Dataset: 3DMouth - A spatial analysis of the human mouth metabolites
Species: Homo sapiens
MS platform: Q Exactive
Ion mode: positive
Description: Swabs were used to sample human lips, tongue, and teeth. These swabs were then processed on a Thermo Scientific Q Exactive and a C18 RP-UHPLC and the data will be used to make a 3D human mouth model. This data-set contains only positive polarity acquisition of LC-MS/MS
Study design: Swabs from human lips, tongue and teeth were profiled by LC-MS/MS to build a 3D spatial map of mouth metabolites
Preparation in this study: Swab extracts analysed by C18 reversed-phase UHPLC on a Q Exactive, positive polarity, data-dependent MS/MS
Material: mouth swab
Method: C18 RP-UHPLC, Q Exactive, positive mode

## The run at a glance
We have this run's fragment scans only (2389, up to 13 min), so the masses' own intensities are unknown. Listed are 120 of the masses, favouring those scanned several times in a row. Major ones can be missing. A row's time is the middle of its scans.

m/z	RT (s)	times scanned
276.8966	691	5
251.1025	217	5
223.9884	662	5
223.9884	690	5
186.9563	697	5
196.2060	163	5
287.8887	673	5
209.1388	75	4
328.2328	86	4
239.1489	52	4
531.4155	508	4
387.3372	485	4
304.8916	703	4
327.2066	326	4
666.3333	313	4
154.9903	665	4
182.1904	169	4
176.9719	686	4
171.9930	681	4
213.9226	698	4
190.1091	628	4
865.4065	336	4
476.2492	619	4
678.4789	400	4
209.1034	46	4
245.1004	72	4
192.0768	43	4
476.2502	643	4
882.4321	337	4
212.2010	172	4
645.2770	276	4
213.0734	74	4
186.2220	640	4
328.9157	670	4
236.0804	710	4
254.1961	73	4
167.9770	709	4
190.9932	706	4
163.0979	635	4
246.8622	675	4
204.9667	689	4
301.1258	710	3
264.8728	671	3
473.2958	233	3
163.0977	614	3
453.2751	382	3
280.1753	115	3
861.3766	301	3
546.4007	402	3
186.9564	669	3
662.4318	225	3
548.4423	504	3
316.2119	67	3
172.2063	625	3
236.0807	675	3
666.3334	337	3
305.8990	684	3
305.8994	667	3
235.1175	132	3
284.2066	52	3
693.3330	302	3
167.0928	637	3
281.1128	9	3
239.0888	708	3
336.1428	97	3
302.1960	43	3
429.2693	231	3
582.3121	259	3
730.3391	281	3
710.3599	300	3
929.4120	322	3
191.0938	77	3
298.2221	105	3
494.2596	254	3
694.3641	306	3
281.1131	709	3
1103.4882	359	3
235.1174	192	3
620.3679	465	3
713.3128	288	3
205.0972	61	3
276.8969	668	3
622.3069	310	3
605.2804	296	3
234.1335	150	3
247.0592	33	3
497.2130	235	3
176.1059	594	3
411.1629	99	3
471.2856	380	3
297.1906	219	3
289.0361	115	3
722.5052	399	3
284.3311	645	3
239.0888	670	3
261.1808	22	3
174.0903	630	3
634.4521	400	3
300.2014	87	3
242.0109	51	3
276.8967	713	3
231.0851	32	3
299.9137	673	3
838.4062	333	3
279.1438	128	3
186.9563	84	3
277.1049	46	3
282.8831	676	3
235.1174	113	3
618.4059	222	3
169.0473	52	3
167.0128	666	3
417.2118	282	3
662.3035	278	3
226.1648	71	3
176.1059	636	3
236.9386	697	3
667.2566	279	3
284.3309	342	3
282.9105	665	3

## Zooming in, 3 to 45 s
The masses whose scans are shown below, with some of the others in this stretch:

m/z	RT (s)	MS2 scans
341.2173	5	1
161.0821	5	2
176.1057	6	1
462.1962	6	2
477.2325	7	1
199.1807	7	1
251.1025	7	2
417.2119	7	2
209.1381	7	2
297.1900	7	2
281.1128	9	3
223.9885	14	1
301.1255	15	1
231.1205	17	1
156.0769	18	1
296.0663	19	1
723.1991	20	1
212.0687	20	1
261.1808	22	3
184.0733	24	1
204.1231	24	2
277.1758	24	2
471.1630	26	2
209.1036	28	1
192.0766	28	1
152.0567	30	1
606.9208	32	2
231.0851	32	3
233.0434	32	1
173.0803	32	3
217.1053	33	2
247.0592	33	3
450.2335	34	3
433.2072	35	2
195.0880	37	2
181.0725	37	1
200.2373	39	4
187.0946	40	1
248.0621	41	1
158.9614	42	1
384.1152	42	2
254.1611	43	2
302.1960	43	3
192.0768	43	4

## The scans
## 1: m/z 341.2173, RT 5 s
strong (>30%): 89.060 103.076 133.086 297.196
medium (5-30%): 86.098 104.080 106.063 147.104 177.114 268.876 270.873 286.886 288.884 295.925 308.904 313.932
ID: Ion C15H33O8+, likely [M+H]+ of C15H32O8; structure open. Estimated probability 0.96. Class: Organooxygen compounds.
Candidates for C15H32O8 [M+H]+, with the chance of each: COCCOCCOCCOCCOCCOCCOCCO: 0.46; not listed: 0.54
Peak formulas, by exact mass: 89.060: C4H9O2+; 103.076: C5H11O2+; 147.104: C7H15O3+ loss of C8H18O5; 177.114: C8H17O4+ loss of C7H16O4

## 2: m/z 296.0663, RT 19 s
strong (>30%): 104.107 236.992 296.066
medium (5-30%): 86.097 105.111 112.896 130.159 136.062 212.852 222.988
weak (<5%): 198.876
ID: Best structure, with high confidence: Glycero-3-phosphocholine, C[N+](C)(C)CCOP(=O)([O-])OCC(O)CO (C8H20NO6P, [M+K]+). Estimated probability 0.91.
Candidates for C8H20NO6P [M+K]+, with the chance of each: Glycero-3-phosphocholine, C[N+](C)(C)CCOP(=O)([O-])OCC(O)CO: 0.91; not listed: 0.09
Peak formulas, by exact mass: 86.097: C5H12N+; 104.107: C5H14NO+ choline; 236.992: C5H11KO6P+ (*CCOP(=O)([O-])OCC(O)CO); 296.066: C8H20KNO6P+ precursor

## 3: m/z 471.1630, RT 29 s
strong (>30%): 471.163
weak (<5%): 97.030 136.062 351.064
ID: Composition C20H32KO10+; not identified further. This ion alone may not settle the call.

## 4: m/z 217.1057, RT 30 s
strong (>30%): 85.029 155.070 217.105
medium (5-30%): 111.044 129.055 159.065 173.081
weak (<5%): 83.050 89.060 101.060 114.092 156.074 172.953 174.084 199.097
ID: Tentatively Azimexon, CC(C)(N1CC1C#N)N1CC1C(N)=O (C9H14N4O, [M+Na]+). A better scan would help confirm this. Estimated probability 0.54.
Candidates for C9H14N4O [M+Na]+, with the chance of each: Azimexon, CC(C)(N1CC1C#N)N1CC1C(N)=O: 0.54; not listed: 0.46
Peak formulas, by exact mass: 83.050: C5H7O+ loss of C4H7N4Na

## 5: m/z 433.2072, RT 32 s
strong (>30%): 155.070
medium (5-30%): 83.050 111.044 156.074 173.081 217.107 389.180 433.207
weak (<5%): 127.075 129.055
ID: Tentatively 1,4,7,14,17,20-hexaoxacyclohexacosane-8,13,21,26-tetrone, O=C1CCCCC(=O)OCCOCCOC(=O)CCCCC(=O)OCCOCCO1 (C20H32O10, [M+H]+). Estimated probability 0.67. Class: Carboxylic acids and derivatives.
Candidates for C20H32O10 [M+H]+, with the chance of each: 1,4,7,14,17,20-hexaoxacyclohexacosane-8,13,21,26-tetrone, O=C1CCCCC(=O)OCCOCCOC(=O)CCCCC(=O)OCCOCCO1: 0.67; not listed: 0.33
Peak formulas, by exact mass: 83.050: C5H7O+; 111.044: C6H7O2+; 127.075: C7H11O2+; 129.055: C6H9O3+; 389.180: C18H29O9+ loss of C2H4O; 433.207: C20H33O10+ precursor

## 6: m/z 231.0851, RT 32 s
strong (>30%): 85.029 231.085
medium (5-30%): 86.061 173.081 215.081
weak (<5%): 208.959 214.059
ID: Ion C9H12N4NaO2+, likely [M+Na]+ of C9H12N4O2; structure open. A better scan would help confirm this. Estimated probability 0.71.
Peak formulas, by exact mass: 85.029: C4H5O2+ loss of C5H7N4Na; 86.061: C4H8NO+ loss of C5H4N3NaO; 214.059: C9H9N3NaO2+ loss of NH3; 231.085: C9H12N4NaO2+ precursor

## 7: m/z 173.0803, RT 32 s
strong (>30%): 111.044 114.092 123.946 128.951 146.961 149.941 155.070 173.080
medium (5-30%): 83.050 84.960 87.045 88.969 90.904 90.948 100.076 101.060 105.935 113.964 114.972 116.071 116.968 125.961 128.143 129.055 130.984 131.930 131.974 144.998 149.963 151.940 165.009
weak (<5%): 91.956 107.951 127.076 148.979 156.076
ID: Composition C8H13O4+; not identified further. A better scan would help confirm this. Some main peaks are unassigned, so the spectrum may be mixed.

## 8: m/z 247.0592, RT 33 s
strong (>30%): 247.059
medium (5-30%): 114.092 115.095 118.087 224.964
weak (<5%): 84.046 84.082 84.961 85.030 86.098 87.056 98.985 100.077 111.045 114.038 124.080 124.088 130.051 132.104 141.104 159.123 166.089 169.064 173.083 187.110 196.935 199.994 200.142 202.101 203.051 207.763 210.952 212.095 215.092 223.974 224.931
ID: Comes out with scan 6, and together they fit one molecule, C9H12N4O2, as [M+Na]+ there and [M+K]+ here. Going by this scan only: Fragments with one fitting formula: 118.087 C5H12NO2+, 87.056 C3H7N2O+, 86.098 C5H12N+, 85.030 C4H5O2+, 84.082 C5H10N+, 84.046 C4H6NO+. No confident formula. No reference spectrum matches.

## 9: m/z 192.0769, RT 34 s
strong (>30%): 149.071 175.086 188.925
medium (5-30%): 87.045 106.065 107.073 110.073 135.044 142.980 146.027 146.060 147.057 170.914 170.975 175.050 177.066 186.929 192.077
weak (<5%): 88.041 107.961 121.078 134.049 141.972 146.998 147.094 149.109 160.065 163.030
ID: Ion C9H10N3O2+, likely [M+H]+ of C9H9N3O2; structure open. Some main peaks are unassigned, so the spectrum may be mixed.

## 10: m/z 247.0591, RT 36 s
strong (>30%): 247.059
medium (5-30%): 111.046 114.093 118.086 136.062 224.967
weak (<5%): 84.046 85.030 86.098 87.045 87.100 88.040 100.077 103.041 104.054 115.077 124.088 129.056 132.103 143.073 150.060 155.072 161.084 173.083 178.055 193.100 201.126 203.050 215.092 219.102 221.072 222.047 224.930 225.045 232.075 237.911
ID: Comes out with scan 6, and together they fit one molecule, C9H12N4O2, as [M+Na]+ there and [M+K]+ here. The ion is then C9H12KN4O2+.
Peak formulas, by exact mass: 84.046: C4H6NO+ loss of C5H6KN3O; 85.030: C4H5O2+ loss of C5H7KN4; 87.045: C4H7O2+ loss of C5H5KN4; 88.040: C3H6NO2+ loss of C6H6KN3; 100.077: C5H10NO+ loss of C4H2KN3O; 111.046: C6H7O2+ loss of C3H5KN4; 114.093: C6H12NO+ loss of C3KN3O; 115.077: C6H11O2+ loss of C3HKN4; 124.088: C6H10N3+ loss of C3H2KNO2; 161.084: C8H9N4+ loss of CH3KO2; 247.059: C9H12KN4O2+ precursor

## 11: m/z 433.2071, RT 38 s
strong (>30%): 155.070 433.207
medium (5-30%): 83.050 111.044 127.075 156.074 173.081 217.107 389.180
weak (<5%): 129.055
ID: Tentatively 1,4,7,14,17,20-hexaoxacyclohexacosane-8,13,21,26-tetrone, O=C1CCCCC(=O)OCCOCCOC(=O)CCCCC(=O)OCCOCCO1 (C20H32O10, [M+H]+). Estimated probability 0.67.
Candidates for C20H32O10 [M+H]+, with the chance of each: 1,4,7,14,17,20-hexaoxacyclohexacosane-8,13,21,26-tetrone, O=C1CCCCC(=O)OCCOCCOC(=O)CCCCC(=O)OCCOCCO1: 0.67; not listed: 0.33
Peak formulas, by exact mass: 83.050: C5H7O+; 111.044: C6H7O2+; 127.075: C7H11O2+; 129.055: C6H9O3+; 389.180: C18H29O9+ loss of C2H4O; 433.207: C20H33O10+ precursor

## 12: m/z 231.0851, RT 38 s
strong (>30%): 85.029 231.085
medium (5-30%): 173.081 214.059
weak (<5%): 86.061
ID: Ion C9H12N4NaO2+, likely [M+Na]+ of C9H12N4O2; structure open. A better scan would help confirm this. Estimated probability 0.79.
Peak formulas, by exact mass: 85.029: C4H5O2+ loss of C5H7N4Na; 86.061: C4H8NO+ loss of C5H4N3NaO; 214.059: C9H9N3NaO2+ loss of NH3; 231.085: C9H12N4NaO2+ precursor

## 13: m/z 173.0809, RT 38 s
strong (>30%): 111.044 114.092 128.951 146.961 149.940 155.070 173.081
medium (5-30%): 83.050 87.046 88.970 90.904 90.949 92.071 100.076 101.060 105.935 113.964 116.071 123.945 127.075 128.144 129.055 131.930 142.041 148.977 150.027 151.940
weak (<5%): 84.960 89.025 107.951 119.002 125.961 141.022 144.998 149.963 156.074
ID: Composition C8H13O4+; not identified further. May be an in-source fragment.

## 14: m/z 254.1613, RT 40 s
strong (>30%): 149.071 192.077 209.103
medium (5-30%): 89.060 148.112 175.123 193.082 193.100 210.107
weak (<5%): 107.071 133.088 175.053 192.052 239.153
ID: Mass differences fit C2H7N to 209.103. Fragments with one fitting formula: 89.060 C4H9O2+. No confident formula. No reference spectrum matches.

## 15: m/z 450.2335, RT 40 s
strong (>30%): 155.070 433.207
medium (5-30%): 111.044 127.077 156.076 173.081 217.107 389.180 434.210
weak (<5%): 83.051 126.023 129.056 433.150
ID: Likely 1,4,7,14,17,20-hexaoxacyclohexacosane-8,13,21,26-tetrone, O=C1CCCCC(=O)OCCOCCOC(=O)CCCCC(=O)OCCOCCO1 (C20H32O10, [M+NH4]+). Estimated probability 0.74. Class: Carboxylic acids and derivatives.
Candidates for C20H32O10 [M+NH4]+, with the chance of each: 1,4,7,14,17,20-hexaoxacyclohexacosane-8,13,21,26-tetrone, O=C1CCCCC(=O)OCCOCCOC(=O)CCCCC(=O)OCCOCCO1: 0.74; not listed: 0.26
Peak formulas, by exact mass: 83.051: C5H7O+; 111.044: C6H7O2+; 127.077: C7H11O2+; 389.180: C18H29O9+ loss of C2H7NO; 433.207: C20H33O10+ loss of NH3

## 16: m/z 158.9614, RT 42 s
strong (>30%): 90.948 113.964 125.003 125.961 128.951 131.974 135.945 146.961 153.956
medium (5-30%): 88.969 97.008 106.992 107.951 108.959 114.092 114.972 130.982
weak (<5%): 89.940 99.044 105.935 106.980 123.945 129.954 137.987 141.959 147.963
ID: Likely salt cluster ion. Estimated probability 0.80.

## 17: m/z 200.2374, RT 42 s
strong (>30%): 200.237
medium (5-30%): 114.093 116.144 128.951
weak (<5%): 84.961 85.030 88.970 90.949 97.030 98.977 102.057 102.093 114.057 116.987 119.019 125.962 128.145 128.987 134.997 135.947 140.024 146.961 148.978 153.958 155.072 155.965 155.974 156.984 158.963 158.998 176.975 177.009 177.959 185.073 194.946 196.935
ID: Composition C13H30N+; not identified further.

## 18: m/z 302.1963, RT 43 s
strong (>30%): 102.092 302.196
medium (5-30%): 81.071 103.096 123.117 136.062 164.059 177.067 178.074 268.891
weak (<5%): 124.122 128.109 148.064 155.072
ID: Tentatively CC1(C)CC(OC(=O)CCC(=O)O)CC(C)(C)N1CCO (C15H27NO5, [M+H]+). Estimated probability 0.61.
Candidates for C15H27NO5 [M+H]+, with the chance of each: CC1(C)CC(OC(=O)CCC(=O)O)CC(C)(C)N1CCO: 0.61; CC1(C)CC(O)CC(C)(C)N1CCOC(=O)CCC(=O)O: 0.05; CCON1C(C)(C)CC(OC(=O)CCC(=O)O)CC1(C)C: 0.04; CC(O)N1C(C)(C)CC(OC(=O)CCC(=O)O)CC1(C)C: 0.03; not listed: 0.27
Peak formulas, by exact mass: 81.071: C6H9+; 102.092: C5H12NO+; 123.117: C9H15+ loss of C6H13NO5; 128.109: C7H14NO+ loss of C8H14O4; 136.062: C4H10NO4+ loss of C11H18O; 302.196: C15H28NO5+ precursor

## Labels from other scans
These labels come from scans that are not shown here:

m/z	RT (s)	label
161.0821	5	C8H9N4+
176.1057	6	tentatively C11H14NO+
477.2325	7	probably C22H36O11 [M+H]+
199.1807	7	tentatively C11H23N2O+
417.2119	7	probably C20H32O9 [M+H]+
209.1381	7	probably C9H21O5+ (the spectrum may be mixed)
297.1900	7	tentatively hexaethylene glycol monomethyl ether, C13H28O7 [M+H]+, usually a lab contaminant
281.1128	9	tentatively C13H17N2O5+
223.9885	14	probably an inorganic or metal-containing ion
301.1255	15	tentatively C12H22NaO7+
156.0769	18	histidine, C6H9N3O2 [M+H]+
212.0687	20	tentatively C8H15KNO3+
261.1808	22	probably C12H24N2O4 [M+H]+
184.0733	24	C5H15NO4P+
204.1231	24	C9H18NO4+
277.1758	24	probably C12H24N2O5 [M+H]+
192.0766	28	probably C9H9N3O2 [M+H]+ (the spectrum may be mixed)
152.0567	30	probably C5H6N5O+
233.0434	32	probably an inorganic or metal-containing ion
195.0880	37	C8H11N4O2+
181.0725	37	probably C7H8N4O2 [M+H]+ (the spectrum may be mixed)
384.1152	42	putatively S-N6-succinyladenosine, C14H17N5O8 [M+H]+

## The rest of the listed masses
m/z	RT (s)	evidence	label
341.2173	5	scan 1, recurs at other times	probably C15H32O8 [M+H]+ (perhaps background, or a peak's tail)
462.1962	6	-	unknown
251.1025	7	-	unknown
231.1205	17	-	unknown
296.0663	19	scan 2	Glycero-3-phosphocholine, C8H20NO6P [M+K]+
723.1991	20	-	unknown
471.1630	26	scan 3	probably C20H32KO10+
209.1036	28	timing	probably [M+H]+ of the molecule that gives 231.0851 (C9H12N4O2)
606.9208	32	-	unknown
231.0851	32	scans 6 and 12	probably C9H12N4O2 [M+Na]+
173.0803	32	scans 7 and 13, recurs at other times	probably C8H13O4+ (the spectrum may be mixed) (perhaps background, or a peak's tail)
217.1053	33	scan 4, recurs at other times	tentatively Azimexon, C9H14N4O [M+Na]+ (perhaps background, or a peak's tail)
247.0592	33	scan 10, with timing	probably [M+K]+ of the molecule that gives 231.0851 (C9H12N4O2)
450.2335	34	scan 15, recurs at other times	likely 1,4,7,14,17,20-hexaoxacyclohexacosane-8,13,21,26-tetrone, C20H32O10 [M+NH4]+, usually a lab contaminant (perhaps background, or a peak's tail)
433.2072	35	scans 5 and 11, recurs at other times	tentatively 1,4,7,14,17,20-hexaoxacyclohexacosane-8,13,21,26-tetrone, C20H32O10 [M+H]+, usually a lab contaminant (perhaps background, or a peak's tail)
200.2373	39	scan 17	probably C13H30N+
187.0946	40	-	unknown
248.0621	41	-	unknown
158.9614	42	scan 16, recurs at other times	probably a salt cluster ion (perhaps background, or a peak's tail)
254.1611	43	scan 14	unknown
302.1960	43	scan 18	tentatively CC1(C)CC(OC(=O)CCC(=O)O)CC(C)(C)N1CCO, C15H27NO5 [M+H]+, usually a lab contaminant
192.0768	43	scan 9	probably C9H9N3O2 [M+H]+ (the spectrum may be mixed)

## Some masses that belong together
- At 32 s, 3 masses probably come from one molecule, C9H12N4O2: 231.0851 [M+Na]+, 209.1036 [M+H]+ and 247.0592 [M+K]+.